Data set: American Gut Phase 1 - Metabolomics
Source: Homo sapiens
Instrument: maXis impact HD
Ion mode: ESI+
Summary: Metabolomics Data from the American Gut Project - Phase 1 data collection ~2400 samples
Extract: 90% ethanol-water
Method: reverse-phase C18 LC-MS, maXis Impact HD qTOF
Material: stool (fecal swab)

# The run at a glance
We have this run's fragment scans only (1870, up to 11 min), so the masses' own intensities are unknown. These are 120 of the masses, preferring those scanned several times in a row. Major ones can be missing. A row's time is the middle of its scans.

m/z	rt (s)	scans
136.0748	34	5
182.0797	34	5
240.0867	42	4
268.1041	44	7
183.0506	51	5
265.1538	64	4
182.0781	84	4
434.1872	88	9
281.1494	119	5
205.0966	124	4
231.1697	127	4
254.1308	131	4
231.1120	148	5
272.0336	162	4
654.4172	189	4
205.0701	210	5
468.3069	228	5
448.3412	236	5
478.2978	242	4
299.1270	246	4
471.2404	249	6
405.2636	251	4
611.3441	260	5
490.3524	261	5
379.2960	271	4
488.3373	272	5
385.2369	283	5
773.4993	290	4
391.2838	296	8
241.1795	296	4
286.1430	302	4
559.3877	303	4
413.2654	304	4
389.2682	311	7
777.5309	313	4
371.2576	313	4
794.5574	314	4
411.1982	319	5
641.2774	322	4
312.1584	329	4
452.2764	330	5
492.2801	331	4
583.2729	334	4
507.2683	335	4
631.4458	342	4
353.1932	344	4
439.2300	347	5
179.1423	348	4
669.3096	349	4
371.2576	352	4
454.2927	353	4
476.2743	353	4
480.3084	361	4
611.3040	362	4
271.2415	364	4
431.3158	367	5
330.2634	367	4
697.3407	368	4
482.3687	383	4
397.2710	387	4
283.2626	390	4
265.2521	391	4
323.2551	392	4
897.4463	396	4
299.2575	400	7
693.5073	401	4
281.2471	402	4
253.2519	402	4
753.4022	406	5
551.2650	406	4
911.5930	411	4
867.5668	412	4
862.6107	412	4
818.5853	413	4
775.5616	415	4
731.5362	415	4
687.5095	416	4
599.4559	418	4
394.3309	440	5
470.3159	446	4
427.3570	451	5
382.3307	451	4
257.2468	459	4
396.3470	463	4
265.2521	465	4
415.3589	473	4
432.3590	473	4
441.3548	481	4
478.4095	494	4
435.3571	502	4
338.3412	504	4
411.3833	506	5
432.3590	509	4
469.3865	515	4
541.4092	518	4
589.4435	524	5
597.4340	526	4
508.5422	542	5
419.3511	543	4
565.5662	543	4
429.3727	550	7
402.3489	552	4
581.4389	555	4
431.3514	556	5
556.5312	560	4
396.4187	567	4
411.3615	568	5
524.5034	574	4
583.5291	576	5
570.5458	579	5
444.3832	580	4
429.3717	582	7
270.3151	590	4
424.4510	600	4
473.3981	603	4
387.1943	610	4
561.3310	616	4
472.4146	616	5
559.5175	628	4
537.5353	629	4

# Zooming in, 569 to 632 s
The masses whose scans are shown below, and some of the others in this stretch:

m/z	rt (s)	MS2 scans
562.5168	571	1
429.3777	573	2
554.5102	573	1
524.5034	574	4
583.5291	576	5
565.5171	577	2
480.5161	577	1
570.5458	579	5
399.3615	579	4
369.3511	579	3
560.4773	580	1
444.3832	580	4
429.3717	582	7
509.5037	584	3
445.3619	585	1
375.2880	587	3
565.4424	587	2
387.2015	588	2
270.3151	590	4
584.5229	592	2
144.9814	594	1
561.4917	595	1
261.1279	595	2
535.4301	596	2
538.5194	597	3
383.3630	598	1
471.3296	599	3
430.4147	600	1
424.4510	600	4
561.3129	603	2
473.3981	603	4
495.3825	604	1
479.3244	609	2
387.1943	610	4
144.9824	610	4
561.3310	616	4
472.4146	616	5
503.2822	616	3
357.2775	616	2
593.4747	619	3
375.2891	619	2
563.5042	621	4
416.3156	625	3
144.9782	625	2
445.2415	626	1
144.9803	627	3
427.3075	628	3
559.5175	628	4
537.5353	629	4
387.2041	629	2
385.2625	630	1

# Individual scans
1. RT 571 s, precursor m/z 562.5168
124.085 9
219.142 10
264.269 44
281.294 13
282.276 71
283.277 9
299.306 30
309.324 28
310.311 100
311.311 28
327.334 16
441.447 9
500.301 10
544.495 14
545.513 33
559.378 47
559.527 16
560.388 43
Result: Level 3: Cer 18:1;O2/18:2 | C36H67NO3 | [M+H]+.
Peak assignments:
264.269 C18H34N+
282.276 C18H36NO+
545.513 C36H67NO2+•

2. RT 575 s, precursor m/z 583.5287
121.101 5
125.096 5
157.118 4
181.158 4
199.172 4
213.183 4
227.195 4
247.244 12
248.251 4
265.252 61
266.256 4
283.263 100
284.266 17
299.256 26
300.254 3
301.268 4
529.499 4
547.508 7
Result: Likely formula C36H70O5 ([M+H]+, ion C36H71O5+). Likely class: Fatty Acyls.
Peak assignments:
121.101 C9H13+
125.096 C8H13O+
181.158 C12H21O+
213.183 C13H25O2+
265.252 C18H33O+
283.263 C18H35O2+
299.256 C18H35O3+
547.508 C36H67O3+ (2 H2O lost)
Structure candidates for C36H70O5 [M+H]+, most likely first:
0.13 12-(12-hydroxyoctadecanoyloxy)octadecanoic acid, CCCCCCC(O)CCCCCCCCCCC(=O)OC(CCCCCC)CCCCCCCCCCC(=O)O
0.06 12-(7-hydroxyoctadecanoyloxy)octadecanoic acid, CCCCCCCCCCCC(O)CCCCCC(=O)OC(CCCCCC)CCCCCCCCCCC(=O)O
0.81 none of these

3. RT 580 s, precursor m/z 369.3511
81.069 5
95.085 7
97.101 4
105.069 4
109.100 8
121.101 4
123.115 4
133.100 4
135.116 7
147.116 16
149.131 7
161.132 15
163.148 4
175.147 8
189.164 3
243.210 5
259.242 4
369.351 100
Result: The ion is C27H45+. Likely class: Steroids and steroid derivatives. May be an in-source fragment.
Peak assignments:
81.069 C6H9+
95.085 C7H11+
97.101 C7H13+
105.069 C8H9+
109.100 C8H13+
121.101 C9H13+
123.115 C9H15+
133.100 C10H13+
135.116 C10H15+
147.116 C11H15+
149.131 C11H17+
161.132 C12H17+
163.148 C12H19+
175.147 C13H19+
189.164 C14H21+
243.210 C18H27+
259.242 C19H31+
369.351 C27H45+ (precursor)

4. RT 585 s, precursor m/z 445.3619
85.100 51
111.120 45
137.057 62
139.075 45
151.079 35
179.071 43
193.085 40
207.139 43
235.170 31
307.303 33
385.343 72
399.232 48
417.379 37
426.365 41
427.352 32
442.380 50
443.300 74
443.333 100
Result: Precursor loses H2O to 427.352. Fragments with one fitting formula: 85.100 C6H13+.

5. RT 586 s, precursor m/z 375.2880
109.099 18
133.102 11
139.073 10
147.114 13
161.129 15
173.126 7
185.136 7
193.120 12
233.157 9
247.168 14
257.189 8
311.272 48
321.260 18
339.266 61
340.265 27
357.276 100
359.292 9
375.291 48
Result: The ion is C24H39O3+. Likely class: Steroids and steroid derivatives.
Peak assignments:
193.120 C12H17O2+
247.168 C16H23O2+
257.189 C18H25O+
311.272 C23H35+ (CH2O2 + H2O lost)
339.266 C24H35O+ (2 H2O lost)
357.276 C24H37O2+ (H2O lost)
375.291 C24H39O3+ (precursor)

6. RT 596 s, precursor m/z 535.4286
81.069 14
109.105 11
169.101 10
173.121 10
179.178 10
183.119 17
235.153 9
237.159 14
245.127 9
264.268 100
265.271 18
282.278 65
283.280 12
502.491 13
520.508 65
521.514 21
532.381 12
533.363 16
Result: Fragments with one fitting formula: 169.101 C13H13+, 81.069 C6H9+.

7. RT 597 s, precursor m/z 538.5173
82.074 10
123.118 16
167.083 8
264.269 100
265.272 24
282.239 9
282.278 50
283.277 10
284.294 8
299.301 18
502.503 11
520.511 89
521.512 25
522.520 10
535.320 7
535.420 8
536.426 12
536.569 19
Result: Cer 18:1;O2/16:0, C34H67NO3, [M+H]+; ceramide by its class-specific fragments.
Peak assignments:
264.269 C18H34N+
282.278 C18H36NO+
284.294 C18H38NO+

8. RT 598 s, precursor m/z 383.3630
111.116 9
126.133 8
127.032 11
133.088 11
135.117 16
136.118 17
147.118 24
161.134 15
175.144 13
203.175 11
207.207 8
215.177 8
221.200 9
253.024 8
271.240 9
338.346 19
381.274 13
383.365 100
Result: Fragments with one fitting formula: 135.117 C10H15+, 111.116 C8H15+.

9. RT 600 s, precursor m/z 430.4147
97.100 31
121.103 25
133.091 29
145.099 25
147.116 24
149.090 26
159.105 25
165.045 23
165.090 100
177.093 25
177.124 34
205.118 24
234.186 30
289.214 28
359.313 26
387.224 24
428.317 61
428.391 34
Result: Fragments with one fitting formula: 149.090 C5H13N2O3+, 147.116 C11H15+, 97.100 C7H13+.

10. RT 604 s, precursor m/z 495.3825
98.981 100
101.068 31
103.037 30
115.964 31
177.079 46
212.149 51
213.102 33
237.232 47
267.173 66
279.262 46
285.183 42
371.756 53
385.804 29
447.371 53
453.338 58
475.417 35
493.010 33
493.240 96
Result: Ion formula probably C31H52NaO3+. Another ion of the same compound would help confirm this.

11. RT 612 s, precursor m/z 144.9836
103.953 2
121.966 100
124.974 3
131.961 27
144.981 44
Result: Ion formula probably C5H2N2NaS+. This scan alone may not settle the call. Much of the strong signal is not assigned to this ion.

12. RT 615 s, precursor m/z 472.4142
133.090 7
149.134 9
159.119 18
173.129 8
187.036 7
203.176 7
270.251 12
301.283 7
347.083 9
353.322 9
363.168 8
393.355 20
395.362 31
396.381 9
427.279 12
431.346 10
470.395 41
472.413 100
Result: Ion formula probably C31H54NO2+.

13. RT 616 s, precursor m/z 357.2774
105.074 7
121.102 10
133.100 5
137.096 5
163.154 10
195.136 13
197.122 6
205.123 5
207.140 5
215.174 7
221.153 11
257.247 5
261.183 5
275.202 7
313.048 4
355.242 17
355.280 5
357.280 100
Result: Fragments with one fitting formula: 137.096 C9H13O+, 133.100 C10H13+.

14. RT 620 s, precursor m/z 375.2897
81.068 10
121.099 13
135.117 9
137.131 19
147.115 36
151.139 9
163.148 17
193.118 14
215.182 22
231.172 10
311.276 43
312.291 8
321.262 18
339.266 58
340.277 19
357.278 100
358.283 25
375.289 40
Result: The ion is C24H39O3+.
Peak assignments:
81.068 C6H9+
121.099 C9H13+
135.117 C10H15+
137.131 C10H17+
147.115 C11H15+
163.148 C12H19+
231.172 C16H23O+
339.266 C24H35O+ (2 H2O lost)
357.278 C24H37O2+ (H2O lost)
375.289 C24H39O3+ (precursor)
Structure candidates, most likely first:
0.07 Deoxycholic acid, CC(CCC(=O)O)C1CCC2C3CCC4CC(O)CCC4(C)C3CC(O)C12C as [M+H-H2O]+
0.03 CC1CCC(=O)OC2CCC3(C)C(CCC4C3CC(O)C3(C)C1CCC43)C2 as [M+H]+
0.90 none of these

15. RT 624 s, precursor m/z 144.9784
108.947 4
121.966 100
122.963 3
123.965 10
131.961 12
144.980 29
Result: Likely inorganic or metal-containing ion. This scan alone may not settle the call.

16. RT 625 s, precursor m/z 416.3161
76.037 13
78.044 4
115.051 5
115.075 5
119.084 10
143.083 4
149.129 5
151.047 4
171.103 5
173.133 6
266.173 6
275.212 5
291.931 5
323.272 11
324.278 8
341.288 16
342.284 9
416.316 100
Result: The ion is C26H42NO3+.

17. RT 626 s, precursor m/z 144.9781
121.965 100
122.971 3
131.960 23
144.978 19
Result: Likely inorganic or metal-containing ion. This scan alone may not settle the call.

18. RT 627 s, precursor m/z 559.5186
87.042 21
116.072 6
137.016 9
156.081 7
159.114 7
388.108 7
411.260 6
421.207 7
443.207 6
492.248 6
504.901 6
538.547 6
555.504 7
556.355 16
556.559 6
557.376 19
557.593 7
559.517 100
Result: The ion is C34H68N2NaO2+. Another ion of the same compound would help confirm this.

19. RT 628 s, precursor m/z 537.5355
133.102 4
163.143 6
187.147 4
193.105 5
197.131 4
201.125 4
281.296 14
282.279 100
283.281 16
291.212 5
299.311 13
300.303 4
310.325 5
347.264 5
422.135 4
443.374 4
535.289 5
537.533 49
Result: Tentatively N-[2-(hexadecanoylamino)ethyl]hexadecanamide, CCCCCCCCCCCCCCCC(=O)NCCNC(=O)CCCCCCCCCCCCCCC or a related isomer (C34H68N2O2, [M+H]+). Likely class: Fatty Acyls. This scan alone may not settle the call.
Peak assignments:
163.143 C7H19N2O2+
282.279 C18H36NO+
537.533 C34H69N2O2+ (precursor)

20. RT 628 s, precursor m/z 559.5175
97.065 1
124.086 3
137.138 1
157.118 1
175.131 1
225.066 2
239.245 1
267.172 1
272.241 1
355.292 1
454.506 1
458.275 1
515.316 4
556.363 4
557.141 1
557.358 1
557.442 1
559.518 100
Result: Comes out with scan 19, and the two masses fit one molecule, C34H68N2O2, as [M+H]+ there and [M+Na]+ here. So this ion is probably C34H68N2NaO2+.

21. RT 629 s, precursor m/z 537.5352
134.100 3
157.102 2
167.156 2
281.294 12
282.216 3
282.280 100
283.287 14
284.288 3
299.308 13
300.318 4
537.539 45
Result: The ion is C34H69N2O2+. This scan alone may not settle the call.

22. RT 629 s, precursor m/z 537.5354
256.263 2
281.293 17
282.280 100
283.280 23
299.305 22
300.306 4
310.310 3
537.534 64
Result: The ion is C34H69N2O2+. This scan alone may not settle the call.

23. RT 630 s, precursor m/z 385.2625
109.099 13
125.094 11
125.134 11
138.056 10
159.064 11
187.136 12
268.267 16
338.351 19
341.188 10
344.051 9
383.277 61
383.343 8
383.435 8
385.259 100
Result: Ion formula probably C27H33N2+. This scan alone may not settle the call.

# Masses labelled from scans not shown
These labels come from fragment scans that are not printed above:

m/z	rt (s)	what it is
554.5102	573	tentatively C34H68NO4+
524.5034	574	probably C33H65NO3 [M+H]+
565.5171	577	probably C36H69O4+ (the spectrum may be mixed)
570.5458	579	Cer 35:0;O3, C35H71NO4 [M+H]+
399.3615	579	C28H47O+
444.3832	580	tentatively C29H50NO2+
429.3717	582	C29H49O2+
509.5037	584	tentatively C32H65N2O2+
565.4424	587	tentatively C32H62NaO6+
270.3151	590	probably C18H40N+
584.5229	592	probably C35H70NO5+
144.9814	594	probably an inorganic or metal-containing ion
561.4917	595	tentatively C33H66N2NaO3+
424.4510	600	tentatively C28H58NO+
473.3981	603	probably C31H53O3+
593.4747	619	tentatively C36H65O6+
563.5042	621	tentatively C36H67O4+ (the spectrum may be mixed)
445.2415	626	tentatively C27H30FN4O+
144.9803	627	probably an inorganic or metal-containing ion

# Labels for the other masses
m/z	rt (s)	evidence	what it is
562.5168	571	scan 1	Cer 18:1;O2/18:2, C36H67NO3 [M+H]+
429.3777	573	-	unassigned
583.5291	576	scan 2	probably C36H70O5 [M+H]+
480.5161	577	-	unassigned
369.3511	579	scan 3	C27H45+
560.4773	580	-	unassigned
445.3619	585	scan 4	unassigned
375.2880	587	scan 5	C24H39O3+
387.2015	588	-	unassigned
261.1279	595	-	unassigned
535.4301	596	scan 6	unassigned
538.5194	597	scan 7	Cer 18:1;O2/16:0, C34H67NO3 [M+H]+
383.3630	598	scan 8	unassigned
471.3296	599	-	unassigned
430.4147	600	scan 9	unassigned
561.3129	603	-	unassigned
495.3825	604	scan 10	tentatively C31H52NaO3+
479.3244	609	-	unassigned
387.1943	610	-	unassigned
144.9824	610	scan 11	tentatively C5H2N2NaS+ (the spectrum may be mixed)
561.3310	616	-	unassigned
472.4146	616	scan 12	tentatively C31H54NO2+
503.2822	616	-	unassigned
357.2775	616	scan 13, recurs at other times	unassigned (perhaps background, or a peak's tail)
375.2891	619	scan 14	C24H39O3+
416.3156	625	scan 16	probably C26H42NO3+
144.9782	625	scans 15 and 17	probably an inorganic or metal-containing ion
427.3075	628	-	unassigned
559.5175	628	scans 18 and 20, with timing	probably [M+Na]+ of the molecule that gives 537.5353 (tentatively N-[2-(hexadecanoylamino)ethyl]hexadecanamide or an isomer), usually a lab contaminant
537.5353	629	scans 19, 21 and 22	tentatively N-[2-(hexadecanoylamino)ethyl]hexadecanamide or an isomer, C34H68N2O2 [M+H]+, usually a lab contaminant
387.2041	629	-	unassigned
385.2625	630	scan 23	tentatively C27H33N2+

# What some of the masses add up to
- At 629 s, 2 masses probably come from one molecule, tentatively N-[2-(hexadecanoylamino)ethyl]hexadecanamide or an isomer (C34H68N2O2), usually a lab contaminant: 537.5353 [M+H]+ and 559.5175 [M+Na]+.